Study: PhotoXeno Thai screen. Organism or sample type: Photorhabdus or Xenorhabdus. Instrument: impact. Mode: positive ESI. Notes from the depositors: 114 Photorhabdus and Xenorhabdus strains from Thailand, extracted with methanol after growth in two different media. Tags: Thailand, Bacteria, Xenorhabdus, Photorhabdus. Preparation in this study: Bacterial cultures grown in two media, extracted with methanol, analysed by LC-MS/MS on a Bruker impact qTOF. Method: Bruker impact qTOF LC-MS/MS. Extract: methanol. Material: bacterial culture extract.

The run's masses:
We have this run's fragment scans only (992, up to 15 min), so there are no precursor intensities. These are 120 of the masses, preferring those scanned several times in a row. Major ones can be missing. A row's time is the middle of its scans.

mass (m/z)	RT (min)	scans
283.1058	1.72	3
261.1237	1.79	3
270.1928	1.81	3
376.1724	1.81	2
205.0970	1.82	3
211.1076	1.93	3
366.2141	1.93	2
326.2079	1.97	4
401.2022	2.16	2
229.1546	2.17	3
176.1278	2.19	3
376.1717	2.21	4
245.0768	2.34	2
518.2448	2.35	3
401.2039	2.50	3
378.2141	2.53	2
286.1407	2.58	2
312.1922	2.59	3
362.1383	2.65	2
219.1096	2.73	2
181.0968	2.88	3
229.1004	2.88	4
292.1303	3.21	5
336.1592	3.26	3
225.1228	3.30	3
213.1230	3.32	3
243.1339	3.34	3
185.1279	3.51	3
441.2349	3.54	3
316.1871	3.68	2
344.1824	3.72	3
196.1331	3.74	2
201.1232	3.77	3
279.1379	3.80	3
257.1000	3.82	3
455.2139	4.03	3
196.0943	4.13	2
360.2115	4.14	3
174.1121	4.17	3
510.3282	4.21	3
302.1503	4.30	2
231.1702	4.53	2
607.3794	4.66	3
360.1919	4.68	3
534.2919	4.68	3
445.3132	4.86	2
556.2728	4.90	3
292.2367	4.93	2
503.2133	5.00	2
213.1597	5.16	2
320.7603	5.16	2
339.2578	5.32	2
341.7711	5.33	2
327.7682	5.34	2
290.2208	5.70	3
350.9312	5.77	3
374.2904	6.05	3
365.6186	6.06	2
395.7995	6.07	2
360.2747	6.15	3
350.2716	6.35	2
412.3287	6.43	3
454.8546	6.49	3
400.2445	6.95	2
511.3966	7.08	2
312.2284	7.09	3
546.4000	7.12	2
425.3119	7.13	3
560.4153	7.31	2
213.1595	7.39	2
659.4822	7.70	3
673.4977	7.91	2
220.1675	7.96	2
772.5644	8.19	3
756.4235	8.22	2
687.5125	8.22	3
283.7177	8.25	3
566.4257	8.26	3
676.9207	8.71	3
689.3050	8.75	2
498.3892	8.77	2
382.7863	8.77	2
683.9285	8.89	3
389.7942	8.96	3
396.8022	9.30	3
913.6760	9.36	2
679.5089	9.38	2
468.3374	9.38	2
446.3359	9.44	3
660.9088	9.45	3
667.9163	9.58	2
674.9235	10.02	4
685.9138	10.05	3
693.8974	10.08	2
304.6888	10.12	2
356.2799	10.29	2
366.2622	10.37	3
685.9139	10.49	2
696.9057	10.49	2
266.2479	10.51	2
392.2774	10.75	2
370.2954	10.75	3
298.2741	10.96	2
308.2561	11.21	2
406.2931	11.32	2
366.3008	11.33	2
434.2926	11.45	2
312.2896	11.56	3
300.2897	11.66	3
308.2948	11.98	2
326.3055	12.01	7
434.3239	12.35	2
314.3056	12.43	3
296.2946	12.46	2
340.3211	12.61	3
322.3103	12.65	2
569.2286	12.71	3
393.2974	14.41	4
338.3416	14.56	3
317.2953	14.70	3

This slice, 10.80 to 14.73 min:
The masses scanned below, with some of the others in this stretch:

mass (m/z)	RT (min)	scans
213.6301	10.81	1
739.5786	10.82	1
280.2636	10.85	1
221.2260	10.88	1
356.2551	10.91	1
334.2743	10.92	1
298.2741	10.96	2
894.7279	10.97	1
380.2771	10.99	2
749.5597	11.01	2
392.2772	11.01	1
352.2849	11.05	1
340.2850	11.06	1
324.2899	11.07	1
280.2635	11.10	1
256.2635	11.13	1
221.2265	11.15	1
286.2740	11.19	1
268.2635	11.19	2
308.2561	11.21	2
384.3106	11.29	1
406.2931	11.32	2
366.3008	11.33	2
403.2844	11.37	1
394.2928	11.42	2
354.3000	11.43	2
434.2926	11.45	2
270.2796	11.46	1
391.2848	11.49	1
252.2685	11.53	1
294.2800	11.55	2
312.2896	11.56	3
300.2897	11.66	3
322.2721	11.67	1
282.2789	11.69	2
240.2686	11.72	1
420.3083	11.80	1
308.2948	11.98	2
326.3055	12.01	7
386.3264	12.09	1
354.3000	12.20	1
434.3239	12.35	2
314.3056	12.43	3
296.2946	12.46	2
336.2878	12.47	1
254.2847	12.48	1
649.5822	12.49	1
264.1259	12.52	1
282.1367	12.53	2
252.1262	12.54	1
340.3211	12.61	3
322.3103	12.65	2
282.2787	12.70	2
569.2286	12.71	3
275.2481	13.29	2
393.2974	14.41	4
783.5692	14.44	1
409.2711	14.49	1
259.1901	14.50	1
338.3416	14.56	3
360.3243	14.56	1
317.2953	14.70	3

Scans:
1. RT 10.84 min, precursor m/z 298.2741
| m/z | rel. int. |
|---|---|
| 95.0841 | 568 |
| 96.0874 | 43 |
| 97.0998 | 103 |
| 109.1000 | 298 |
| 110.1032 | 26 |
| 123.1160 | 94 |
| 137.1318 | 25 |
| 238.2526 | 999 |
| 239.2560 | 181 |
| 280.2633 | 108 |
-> C18H36NO2+; most likely C18H35NO2 as [M+H]+. No structure assigned.
Peak formulas, by exact mass: 280.2633: C18H34NO+ (H2O lost); 238.2526: C16H32N+ (C2H4O2 lost); 123.1160: C9H15+; 109.1000: C8H13+; 97.0998: C7H13+; 95.0841: C7H11+
Chance of each structure for C18H35NO2 [M+H]+: CC(=O)NCCCCCCCC=CCCCCCCCO (in silico) (12%); C=CCCCCCCCCCCCC(O)C(C)NC(C)=O (in silico) (3%); not listed (85%)

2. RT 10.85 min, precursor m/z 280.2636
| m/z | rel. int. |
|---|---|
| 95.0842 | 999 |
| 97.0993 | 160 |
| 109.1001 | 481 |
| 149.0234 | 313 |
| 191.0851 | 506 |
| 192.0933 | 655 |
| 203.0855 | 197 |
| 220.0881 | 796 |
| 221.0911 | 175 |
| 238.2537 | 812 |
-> Neutral losses: C2H2O to 238.2537. Fragments with one fitting formula: 97.0993 C7H13+.

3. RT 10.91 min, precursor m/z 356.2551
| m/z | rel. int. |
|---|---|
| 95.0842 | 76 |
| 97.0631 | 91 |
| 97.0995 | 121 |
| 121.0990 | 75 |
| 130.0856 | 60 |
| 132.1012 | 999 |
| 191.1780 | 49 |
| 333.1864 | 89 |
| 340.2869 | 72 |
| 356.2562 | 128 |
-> C21H35NNaO2+; most likely C21H35NO2 as [M+Na]+. No structure assigned. This ion alone may not settle the call.
Peak formulas, by exact mass: 356.2562: C21H35NNaO2+ (precursor); 132.1012: C6H14NO2+; 130.0856: C6H12NO2+; 97.0995: C7H13+

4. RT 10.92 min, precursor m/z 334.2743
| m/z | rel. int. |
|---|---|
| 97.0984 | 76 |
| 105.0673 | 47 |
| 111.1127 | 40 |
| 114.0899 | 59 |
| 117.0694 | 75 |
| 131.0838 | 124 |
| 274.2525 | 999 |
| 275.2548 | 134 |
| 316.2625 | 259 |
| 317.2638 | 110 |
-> Appears at about the same time as scan 3, and the two masses fit one molecule, C21H35NO2, as [M+Na]+ there and [M+H]+ here. The ion is then C21H36NO2+.
Peak formulas, by exact mass: 316.2625: C21H34NO+ (H2O lost); 274.2525: C19H32N+ (C2H4O2 lost); 131.0838: C10H11+; 117.0694: C9H9+; 114.0899: C6H12NO+; 105.0673: C8H9+

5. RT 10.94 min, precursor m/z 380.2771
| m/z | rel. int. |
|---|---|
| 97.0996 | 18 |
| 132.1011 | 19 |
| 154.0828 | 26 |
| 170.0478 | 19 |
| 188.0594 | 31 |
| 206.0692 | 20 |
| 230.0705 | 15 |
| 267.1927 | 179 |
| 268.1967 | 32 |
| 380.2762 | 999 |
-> C20H39NNaO4+; most likely C20H39NO4 as [M+Na]+. No structure assigned. This ion alone may not settle the call.
Peak formulas, by exact mass: 380.2762: C20H39NNaO4+ (precursor); 154.0828: C6H13NNaO2+; 132.1011: C6H14NO2+; 97.0996: C7H13+

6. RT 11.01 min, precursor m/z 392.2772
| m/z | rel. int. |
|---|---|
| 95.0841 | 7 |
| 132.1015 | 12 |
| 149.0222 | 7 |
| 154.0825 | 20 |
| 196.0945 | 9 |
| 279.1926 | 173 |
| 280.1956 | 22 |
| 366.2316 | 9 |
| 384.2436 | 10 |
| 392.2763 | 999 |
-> Best ion formula, uncertain: C21H39NNaO4+. This ion alone may not settle the call.
Peak formulas, by exact mass: 392.2763: C21H39NNaO4+ (precursor); 154.0825: C6H13NNaO2+; 132.1015: C6H14NO2+

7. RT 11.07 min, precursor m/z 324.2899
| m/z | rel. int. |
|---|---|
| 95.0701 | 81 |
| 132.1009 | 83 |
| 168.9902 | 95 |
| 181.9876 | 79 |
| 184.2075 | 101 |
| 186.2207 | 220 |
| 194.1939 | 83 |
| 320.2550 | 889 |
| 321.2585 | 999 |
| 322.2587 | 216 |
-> Best ion formula, uncertain: C20H38NO2+. This scan alone may not settle the call. Some main peaks are unassigned, so the spectrum may be mixed.

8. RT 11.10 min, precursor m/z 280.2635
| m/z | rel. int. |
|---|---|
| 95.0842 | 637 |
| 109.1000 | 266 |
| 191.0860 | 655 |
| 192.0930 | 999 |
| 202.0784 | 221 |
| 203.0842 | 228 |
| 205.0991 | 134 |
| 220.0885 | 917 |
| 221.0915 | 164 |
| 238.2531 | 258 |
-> Best ion formula, uncertain: C18H34NO+. This ion alone may not settle the call. Some main peaks are unassigned, so the spectrum may be mixed.

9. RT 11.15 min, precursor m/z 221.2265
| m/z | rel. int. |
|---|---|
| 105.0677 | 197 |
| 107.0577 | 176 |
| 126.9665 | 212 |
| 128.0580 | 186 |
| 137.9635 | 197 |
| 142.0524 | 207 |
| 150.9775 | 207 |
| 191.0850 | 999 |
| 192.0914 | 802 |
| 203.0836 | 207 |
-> No confident match or formula.

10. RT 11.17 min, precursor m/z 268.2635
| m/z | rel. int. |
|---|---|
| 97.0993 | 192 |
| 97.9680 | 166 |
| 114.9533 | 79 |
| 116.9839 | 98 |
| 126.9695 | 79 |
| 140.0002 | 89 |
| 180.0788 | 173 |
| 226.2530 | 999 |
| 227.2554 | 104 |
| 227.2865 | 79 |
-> The ion is C17H34NO+. This scan alone may not settle the call.
Peak formulas, by exact mass: 226.2530: C15H32N+ (C2H2O lost); 97.0993: C7H13+
Chance of each structure for C17H33NO [M+H]+: CCCCC=CCCCCCCCCCNC(C)=O (in silico) (13%); not listed (87%)

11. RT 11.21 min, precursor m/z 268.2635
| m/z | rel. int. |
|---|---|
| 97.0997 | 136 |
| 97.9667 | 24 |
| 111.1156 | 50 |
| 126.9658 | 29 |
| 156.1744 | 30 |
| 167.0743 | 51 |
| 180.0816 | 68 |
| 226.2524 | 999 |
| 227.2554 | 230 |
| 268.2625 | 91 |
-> The ion is C17H34NO+. This scan alone may not settle the call.
Peak formulas, by exact mass: 268.2625: C17H34NO+ (precursor); 226.2524: C15H32N+ (C2H2O lost); 111.1156: C8H15+; 97.0997: C7H13+
Chance of each structure for C17H33NO [M+H]+: CCCCC=CCCCCCCCCCNC(C)=O (in silico) (13%); not listed (87%)

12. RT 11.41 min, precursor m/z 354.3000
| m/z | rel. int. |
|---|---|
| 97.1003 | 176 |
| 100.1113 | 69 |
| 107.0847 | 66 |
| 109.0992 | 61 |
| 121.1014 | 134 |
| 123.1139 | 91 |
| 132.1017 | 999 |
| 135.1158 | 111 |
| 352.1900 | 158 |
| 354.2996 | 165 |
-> C21H40NO3+; most likely C21H39NO3 as [M+H]+. No structure assigned. Class: Carboxylic acids and derivatives.
Peak formulas, by exact mass: 354.2996: C21H40NO3+ (precursor); 135.1158: C10H15+; 132.1017: C6H14NO2+; 121.1014: C9H13+; 109.0992: C8H13+; 107.0847: C8H11+; 100.1113: C6H14N+; 97.1003: C7H13+

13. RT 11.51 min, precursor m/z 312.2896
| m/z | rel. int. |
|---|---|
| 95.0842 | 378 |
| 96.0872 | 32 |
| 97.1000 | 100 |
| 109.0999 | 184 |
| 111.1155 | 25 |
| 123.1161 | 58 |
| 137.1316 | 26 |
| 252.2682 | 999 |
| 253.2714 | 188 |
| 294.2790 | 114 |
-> Best ion formula, uncertain: C19H38NO2+.
Peak formulas, by exact mass: 294.2790: C19H36NO+ (H2O lost); 252.2682: C17H34N+ (C2H4O2 lost); 123.1161: C9H15+; 109.0999: C8H13+; 97.1000: C7H13+; 95.0842: C7H11+

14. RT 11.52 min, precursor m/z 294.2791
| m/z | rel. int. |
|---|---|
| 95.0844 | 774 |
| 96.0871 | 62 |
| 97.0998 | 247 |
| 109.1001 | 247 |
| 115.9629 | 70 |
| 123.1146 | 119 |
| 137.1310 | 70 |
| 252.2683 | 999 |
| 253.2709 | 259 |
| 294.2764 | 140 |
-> Best ion formula, uncertain: C19H36NO+. This ion alone may not settle the call.
Peak formulas, by exact mass: 294.2764: C19H36NO+ (precursor); 252.2683: C17H34N+ (C2H2O lost); 137.1310: C10H17+; 123.1146: C9H15+; 109.1001: C8H13+; 97.0998: C7H13+; 95.0844: C7H11+

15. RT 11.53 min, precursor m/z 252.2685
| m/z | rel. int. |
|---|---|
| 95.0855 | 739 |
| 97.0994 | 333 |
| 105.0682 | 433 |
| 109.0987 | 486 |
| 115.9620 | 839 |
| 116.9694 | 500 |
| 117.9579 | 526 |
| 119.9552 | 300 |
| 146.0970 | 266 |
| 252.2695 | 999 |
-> Best ion formula, uncertain: C17H34N+. May be an in-source fragment. Some main peaks are unassigned, so the spectrum may be mixed.

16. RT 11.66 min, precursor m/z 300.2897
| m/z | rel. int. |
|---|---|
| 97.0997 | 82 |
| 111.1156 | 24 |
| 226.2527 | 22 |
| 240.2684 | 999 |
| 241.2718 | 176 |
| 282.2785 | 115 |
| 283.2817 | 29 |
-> C18H38NO2+; most likely C18H37NO2 as [M+H]+. No structure assigned.
Peak formulas, by exact mass: 282.2785: C18H36NO+ (H2O lost); 240.2684: C16H34N+ (C2H4O2 lost); 97.0997: C7H13+
Chance of each structure for C18H37NO2 [M+H]+: N-[(2S,3R)-3-hydroxyhexadecan-2-yl]acetamide, CCCCCCCCCCCCCC(O)C(C)NC(C)=O (22%); N-(16-hydroxyhexadecyl)acetamide, CC(=O)NCCCCCCCCCCCCCCCCO (18%); N-(2-hydroxyhexadecan-6-yl)acetamide, CCCCCCCCCCC(CCCC(C)O)NC(C)=O (3%); not listed (57%)

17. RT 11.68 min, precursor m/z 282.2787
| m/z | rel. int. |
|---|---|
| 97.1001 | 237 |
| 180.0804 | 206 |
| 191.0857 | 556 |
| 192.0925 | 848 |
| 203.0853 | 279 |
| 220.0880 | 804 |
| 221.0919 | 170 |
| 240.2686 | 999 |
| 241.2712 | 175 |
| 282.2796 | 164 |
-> Best ion formula, uncertain: C18H36NO+. This scan alone may not settle the call. Some main peaks are unassigned, so the spectrum may be mixed.

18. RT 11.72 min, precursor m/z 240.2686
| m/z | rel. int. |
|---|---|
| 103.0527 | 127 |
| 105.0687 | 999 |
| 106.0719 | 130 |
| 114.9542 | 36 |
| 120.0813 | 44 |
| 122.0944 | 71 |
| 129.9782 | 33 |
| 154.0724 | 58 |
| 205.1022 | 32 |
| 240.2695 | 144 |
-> Formula candidates: C16H34N+, score 0.54. If right, neutral C16H33N, [M+H]+.

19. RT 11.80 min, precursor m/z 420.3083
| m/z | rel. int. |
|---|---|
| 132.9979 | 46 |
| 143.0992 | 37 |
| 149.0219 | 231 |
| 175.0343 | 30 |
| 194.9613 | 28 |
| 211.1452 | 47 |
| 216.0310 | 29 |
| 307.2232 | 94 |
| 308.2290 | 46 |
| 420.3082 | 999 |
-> Best ion formula, uncertain: C25H42NO4+.
Peak formulas, by exact mass: 420.3082: C25H42NO4+ (precursor); 307.2232: C19H31O3+; 211.1452: C16H19+; 149.0219: C8H5O3+

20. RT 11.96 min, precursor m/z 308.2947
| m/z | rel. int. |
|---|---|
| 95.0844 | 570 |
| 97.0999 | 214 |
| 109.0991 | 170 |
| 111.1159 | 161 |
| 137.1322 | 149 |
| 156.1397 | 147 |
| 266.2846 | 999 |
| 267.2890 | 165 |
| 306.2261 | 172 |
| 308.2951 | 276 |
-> Best ion formula, uncertain: C20H38NO+. This scan alone may not settle the call.
Peak formulas, by exact mass: 308.2951: C20H38NO+ (precursor); 266.2846: C18H36N+ (C2H2O lost); 137.1322: C10H17+; 111.1159: C8H15+; 109.0991: C8H13+; 97.0999: C7H13+; 95.0844: C7H11+
Chance of each structure for C20H37NO [M+H]+: N-[(9Z,12Z)-octadeca-9,12-dienyl]acetamide, CCCCCC=CCC=CCCCCCCCCNC(C)=O (32%); not listed (68%)

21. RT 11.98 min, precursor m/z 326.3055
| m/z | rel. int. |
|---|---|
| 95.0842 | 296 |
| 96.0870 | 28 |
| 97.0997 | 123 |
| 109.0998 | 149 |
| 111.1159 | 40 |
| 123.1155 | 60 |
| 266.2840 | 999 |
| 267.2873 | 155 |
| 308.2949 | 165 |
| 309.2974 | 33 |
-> Best ion formula, uncertain: C20H40NO2+.
Peak formulas, by exact mass: 308.2949: C20H38NO+ (H2O lost); 266.2840: C18H36N+ (C2H4O2 lost); 123.1155: C9H15+; 109.0998: C8H13+; 97.0997: C7H13+; 95.0842: C7H11+

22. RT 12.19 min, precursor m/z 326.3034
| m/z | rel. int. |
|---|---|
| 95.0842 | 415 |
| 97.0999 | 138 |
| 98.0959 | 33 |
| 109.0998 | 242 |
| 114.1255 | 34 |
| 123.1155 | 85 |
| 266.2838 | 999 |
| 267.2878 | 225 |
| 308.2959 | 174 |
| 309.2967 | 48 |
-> Best ion formula, uncertain: C20H40NO2+.
Peak formulas, by exact mass: 308.2959: C20H38NO+ (H2O lost); 266.2838: C18H36N+ (C2H4O2 lost); 123.1155: C9H15+; 109.0998: C8H13+; 97.0999: C7H13+; 95.0842: C7H11+

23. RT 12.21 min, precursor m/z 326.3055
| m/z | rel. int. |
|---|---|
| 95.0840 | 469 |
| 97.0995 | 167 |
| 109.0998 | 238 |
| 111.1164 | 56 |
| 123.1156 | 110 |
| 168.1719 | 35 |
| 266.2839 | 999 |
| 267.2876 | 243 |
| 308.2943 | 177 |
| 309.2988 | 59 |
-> Best ion formula, uncertain: C20H40NO2+.
Peak formulas, by exact mass: 308.2943: C20H38NO+ (H2O lost); 266.2839: C18H36N+ (C2H4O2 lost); 123.1156: C9H15+; 111.1164: C8H15+; 109.0998: C8H13+; 97.0995: C7H13+; 95.0840: C7H11+

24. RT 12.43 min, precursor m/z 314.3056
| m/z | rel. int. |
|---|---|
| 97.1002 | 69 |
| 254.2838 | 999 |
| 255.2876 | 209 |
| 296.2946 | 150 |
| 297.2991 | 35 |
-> C19H40NO2+; most likely C19H39NO2 as [M+H]+. No structure assigned. Class: Carboxylic acids and derivatives.
Peak formulas, by exact mass: 296.2946: C19H38NO+ (H2O lost); 254.2838: C17H36N+ (C2H4O2 lost); 97.1002: C7H13+
Chance of each structure for C19H39NO2 [M+H]+: CCCCCCCCCCCCCCC(O)C(C)NC(C)=O (in silico) (10%); not listed (90%)

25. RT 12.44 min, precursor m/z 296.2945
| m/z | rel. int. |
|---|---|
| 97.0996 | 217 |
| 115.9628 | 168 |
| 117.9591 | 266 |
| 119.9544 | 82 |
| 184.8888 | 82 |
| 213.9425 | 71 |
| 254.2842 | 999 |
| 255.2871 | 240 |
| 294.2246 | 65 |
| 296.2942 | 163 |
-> Comes out with scan 24, and the two masses fit one molecule, C19H39NO2, as [M+H]+ there and [M+H-H2O]+ here. The ion is then C19H38NO+.
Peak formulas, by exact mass: 296.2942: C19H38NO+ (precursor); 254.2842: C17H36N+ (C2H2O lost); 97.0996: C7H13+

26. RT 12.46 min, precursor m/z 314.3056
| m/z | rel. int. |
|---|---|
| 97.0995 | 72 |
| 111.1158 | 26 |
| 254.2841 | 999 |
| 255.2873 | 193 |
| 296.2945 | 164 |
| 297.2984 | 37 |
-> C19H40NO2+; most likely C19H39NO2 as [M+H]+. No structure assigned. Class: Carboxylic acids and derivatives.
Peak formulas, by exact mass: 296.2945: C19H38NO+ (H2O lost); 254.2841: C17H36N+ (C2H4O2 lost); 97.0995: C7H13+
Chance of each structure for C19H39NO2 [M+H]+: CCCCCCCCCCCCCCC(O)C(C)NC(C)=O (in silico) (10%); not listed (90%)

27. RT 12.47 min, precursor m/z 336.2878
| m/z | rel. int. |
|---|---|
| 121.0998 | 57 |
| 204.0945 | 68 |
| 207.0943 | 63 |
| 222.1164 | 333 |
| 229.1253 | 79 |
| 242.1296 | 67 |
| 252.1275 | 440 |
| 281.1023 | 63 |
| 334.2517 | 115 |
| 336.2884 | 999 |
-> Comes out with scan 24, and the two masses fit one molecule, C19H39NO2, as [M+H]+ there and [M+Na]+ here. The ion is then C19H39NNaO2+.

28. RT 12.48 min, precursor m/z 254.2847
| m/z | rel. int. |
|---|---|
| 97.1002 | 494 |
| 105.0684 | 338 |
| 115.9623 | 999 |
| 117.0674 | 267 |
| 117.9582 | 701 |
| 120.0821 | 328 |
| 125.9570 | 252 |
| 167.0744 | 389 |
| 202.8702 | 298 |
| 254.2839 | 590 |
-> Fragments with one fitting formula: 97.1002 C7H13+.

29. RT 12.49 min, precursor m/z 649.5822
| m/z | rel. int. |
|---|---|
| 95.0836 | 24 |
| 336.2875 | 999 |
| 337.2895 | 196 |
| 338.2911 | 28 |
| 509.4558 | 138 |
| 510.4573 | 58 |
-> Elutes with scan 24, and the two masses fit one molecule, C19H39NO2, as [M+H]+ there and [2M+Na]+ here. So this ion is probably C38H78N2NaO4+.

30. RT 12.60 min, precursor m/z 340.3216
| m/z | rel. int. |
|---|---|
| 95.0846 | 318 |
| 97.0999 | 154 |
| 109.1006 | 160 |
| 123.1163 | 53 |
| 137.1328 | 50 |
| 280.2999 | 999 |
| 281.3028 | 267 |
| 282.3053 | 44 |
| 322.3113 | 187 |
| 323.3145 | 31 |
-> C21H42NO2+; most likely C21H41NO2 as [M+H]+. No structure assigned.
Peak formulas, by exact mass: 322.3113: C21H40NO+ (H2O lost); 280.2999: C19H38N+ (C2H4O2 lost); 137.1328: C10H17+; 123.1163: C9H15+; 109.1006: C8H13+; 97.0999: C7H13+; 95.0846: C7H11+

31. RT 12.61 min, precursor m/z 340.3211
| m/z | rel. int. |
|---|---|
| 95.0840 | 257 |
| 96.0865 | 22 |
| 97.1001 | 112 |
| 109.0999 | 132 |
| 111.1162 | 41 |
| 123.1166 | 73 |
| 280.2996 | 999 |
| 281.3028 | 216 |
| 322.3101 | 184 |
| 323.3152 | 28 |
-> C21H42NO2+; most likely C21H41NO2 as [M+H]+. No structure assigned.
Peak formulas, by exact mass: 322.3101: C21H40NO+ (H2O lost); 280.2996: C19H38N+ (C2H4O2 lost); 123.1166: C9H15+; 111.1162: C8H15+; 109.0999: C8H13+; 97.1001: C7H13+; 95.0840: C7H11+

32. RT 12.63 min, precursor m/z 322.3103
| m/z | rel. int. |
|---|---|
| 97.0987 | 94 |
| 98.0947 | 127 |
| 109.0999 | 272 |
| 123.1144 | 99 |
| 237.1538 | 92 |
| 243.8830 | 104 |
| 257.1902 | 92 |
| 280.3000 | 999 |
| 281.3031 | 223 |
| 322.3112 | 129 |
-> Elutes with scan 30, and together they fit one molecule, C21H41NO2, as [M+H]+ there and [M+H-H2O]+ here. The ion is then C21H40NO+.
Peak formulas, by exact mass: 322.3112: C21H40NO+ (precursor); 280.3000: C19H38N+ (C2H2O lost); 123.1144: C9H15+; 109.0999: C8H13+; 98.0947: C6H12N+; 97.0987: C7H13+

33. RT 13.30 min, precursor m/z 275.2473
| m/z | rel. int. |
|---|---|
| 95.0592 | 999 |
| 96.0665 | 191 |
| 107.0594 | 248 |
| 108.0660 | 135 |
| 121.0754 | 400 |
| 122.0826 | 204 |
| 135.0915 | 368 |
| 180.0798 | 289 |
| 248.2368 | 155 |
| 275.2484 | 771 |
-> Best ion formula, uncertain: C18H31N2+.
Peak formulas, by exact mass: 275.2484: C18H31N2+ (precursor); 248.2368: C17H30N+ (HCN lost); 135.0915: C8H11N2+; 121.0754: C7H9N2+; 107.0594: C6H7N2+; 95.0592: C5H7N2+

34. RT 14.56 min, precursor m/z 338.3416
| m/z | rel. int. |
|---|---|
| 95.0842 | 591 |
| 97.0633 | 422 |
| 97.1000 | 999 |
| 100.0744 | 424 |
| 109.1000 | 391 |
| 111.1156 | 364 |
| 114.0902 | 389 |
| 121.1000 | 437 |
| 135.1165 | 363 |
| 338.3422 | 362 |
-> [M+H]+ of C22H43NO. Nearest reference: FA 22:1 amide; the fit is partial. Class: fatty acid amide.
Peak formulas, by exact mass: 338.3422: C22H44NO+ (precursor); 135.1165: C10H15+; 121.1000: C9H13+; 114.0902: C6H12NO+; 111.1156: C8H15+; 109.1000: C8H13+; 100.0744: C5H10NO+; 97.1000: C7H13+; 95.0842: C7H11+

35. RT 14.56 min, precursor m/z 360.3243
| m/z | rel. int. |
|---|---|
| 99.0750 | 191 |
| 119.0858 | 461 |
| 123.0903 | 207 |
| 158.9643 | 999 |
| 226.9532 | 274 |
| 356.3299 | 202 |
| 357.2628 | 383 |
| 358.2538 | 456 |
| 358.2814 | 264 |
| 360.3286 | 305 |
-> Comes out with scan 34, and together they fit one molecule, C22H43NO, as [M+H]+ there and [M+Na]+ here. That would make the ion C22H43NNaO+.

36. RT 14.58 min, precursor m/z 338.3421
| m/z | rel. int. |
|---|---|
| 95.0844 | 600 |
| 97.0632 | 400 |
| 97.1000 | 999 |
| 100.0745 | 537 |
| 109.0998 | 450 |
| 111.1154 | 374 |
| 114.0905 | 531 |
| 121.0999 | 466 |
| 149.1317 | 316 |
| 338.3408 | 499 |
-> [M+H]+ of FA 22:1 amide, C22H43NO.
Peak formulas, by exact mass: 338.3408: C22H44NO+ (precursor); 149.1317: C11H17+; 121.0999: C9H13+; 114.0905: C6H12NO+; 111.1154: C8H15+; 109.0998: C8H13+; 100.0745: C5H10NO+; 97.1000: C7H13+; 97.0632: C6H9O+; 95.0844: C7H11+

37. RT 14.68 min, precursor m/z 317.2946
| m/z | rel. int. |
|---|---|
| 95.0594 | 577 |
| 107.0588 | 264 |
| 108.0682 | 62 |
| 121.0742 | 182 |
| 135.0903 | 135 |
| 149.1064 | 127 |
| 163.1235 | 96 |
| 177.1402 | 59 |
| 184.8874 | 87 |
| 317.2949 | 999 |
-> Best ion formula, uncertain: C21H37N2+.
Peak formulas, by exact mass: 317.2949: C21H37N2+ (precursor); 163.1235: C10H15N2+; 149.1064: C9H13N2+; 135.0903: C8H11N2+; 121.0742: C7H9N2+; 107.0588: C6H7N2+; 95.0594: C5H7N2+

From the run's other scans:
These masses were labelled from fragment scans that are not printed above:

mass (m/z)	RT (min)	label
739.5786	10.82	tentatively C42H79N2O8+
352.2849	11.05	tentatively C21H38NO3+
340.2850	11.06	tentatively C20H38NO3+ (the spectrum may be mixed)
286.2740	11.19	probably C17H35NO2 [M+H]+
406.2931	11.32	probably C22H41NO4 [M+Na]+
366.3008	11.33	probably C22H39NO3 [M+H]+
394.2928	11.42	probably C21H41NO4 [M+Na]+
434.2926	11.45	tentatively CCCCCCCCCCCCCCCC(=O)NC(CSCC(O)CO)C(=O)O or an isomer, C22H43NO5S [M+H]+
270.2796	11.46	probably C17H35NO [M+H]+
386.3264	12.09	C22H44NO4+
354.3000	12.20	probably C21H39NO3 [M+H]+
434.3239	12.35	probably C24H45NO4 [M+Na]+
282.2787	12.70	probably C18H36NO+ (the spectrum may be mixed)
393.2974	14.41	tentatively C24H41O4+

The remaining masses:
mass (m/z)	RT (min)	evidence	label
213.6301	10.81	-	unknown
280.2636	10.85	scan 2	unknown
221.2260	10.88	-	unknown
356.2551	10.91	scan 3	probably C21H35NO2 [M+Na]+
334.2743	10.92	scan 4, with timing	probably [M+H]+ of the molecule that gives 356.2551 (C21H35NO2)
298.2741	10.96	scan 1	probably C18H35NO2 [M+H]+
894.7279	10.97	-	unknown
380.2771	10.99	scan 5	probably C20H39NO4 [M+Na]+
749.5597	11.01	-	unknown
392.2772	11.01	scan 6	tentatively C21H39NNaO4+
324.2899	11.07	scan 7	tentatively C20H38NO2+ (the spectrum may be mixed)
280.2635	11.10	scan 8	tentatively C18H34NO+ (the spectrum may be mixed)
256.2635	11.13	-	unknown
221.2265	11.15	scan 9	unknown
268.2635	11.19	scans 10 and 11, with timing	probably [M+H-H2O]+ of the molecule that gives 286.2740 (C17H35NO2)
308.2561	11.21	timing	probably [M+Na]+ of the molecule that gives 286.2740 (C17H35NO2)
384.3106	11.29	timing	probably [M+H]+ of the molecule that gives 406.2931 (C22H41NO4)
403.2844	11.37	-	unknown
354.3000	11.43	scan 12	probably C21H39NO3 [M+H]+
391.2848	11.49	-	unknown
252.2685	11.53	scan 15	tentatively C17H34N+ (the spectrum may be mixed)
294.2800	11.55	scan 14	tentatively C19H36NO+
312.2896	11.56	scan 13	tentatively C19H38NO2+
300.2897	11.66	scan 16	probably C18H37NO2 [M+H]+
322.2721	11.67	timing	probably [M+Na]+ of the molecule that gives 300.2897 (C18H37NO2)
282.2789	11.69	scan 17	tentatively C18H36NO+ (the spectrum may be mixed)
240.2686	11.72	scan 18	unknown
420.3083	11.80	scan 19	tentatively C25H42NO4+
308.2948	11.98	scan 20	tentatively C20H38NO+
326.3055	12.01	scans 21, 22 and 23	tentatively C20H40NO2+
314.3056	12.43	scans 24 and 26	probably C19H39NO2 [M+H]+
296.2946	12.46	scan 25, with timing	probably [M+H-H2O]+ of the molecule that gives 314.3056 (C19H39NO2)
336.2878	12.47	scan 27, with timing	probably [M+Na]+ of the molecule that gives 314.3056 (C19H39NO2)
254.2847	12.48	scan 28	unknown
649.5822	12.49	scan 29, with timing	probably [2M+Na]+ of the molecule that gives 314.3056 (C19H39NO2)
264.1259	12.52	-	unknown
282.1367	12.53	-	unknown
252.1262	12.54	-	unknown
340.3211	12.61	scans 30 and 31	probably C21H41NO2 [M+H]+
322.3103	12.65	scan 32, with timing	probably [M+H-H2O]+ of the molecule that gives 340.3211 (C21H41NO2)
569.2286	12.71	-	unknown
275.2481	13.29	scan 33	tentatively C18H31N2+
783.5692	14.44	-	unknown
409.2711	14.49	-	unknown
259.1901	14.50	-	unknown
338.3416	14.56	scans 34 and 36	FA 22:1 amide, C22H43NO [M+H]+, usually a lab contaminant
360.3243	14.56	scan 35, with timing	probably [M+Na]+ of the molecule that gives 338.3416 (FA 22:1 amide), usually a lab contaminant
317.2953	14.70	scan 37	tentatively C21H37N2+

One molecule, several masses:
- At 10.91 min, 2 masses probably come from one molecule, C21H35NO2: 356.2551 [M+Na]+ and 334.2743 [M+H]+.
- At 11.19 min, 3 masses probably come from one molecule, C17H35NO2: 286.2740 [M+H]+, 308.2561 [M+Na]+ and 268.2635 [M+H-H2O]+.
- At 11.32 min, 2 masses probably come from one molecule, C22H41NO4: 406.2931 [M+Na]+ and 384.3106 [M+H]+.
- At 11.66 min, 2 masses probably come from one molecule, C18H37NO2: 300.2897 [M+H]+ and 322.2721 [M+Na]+.
- At 12.43 min, 4 masses probably come from one molecule, C19H39NO2: 314.3056 [M+H]+, 336.2878 [M+Na]+, 296.2946 [M+H-H2O]+ and 649.5822 [2M+Na]+.
- At 12.61 min, 2 masses probably come from one molecule, C21H41NO2: 340.3211 [M+H]+ and 322.3103 [M+H-H2O]+.
- At 14.56 min, 2 masses probably come from one molecule, FA 22:1 amide (C22H43NO), usually a lab contaminant: 338.3416 [M+H]+ and 360.3243 [M+Na]+.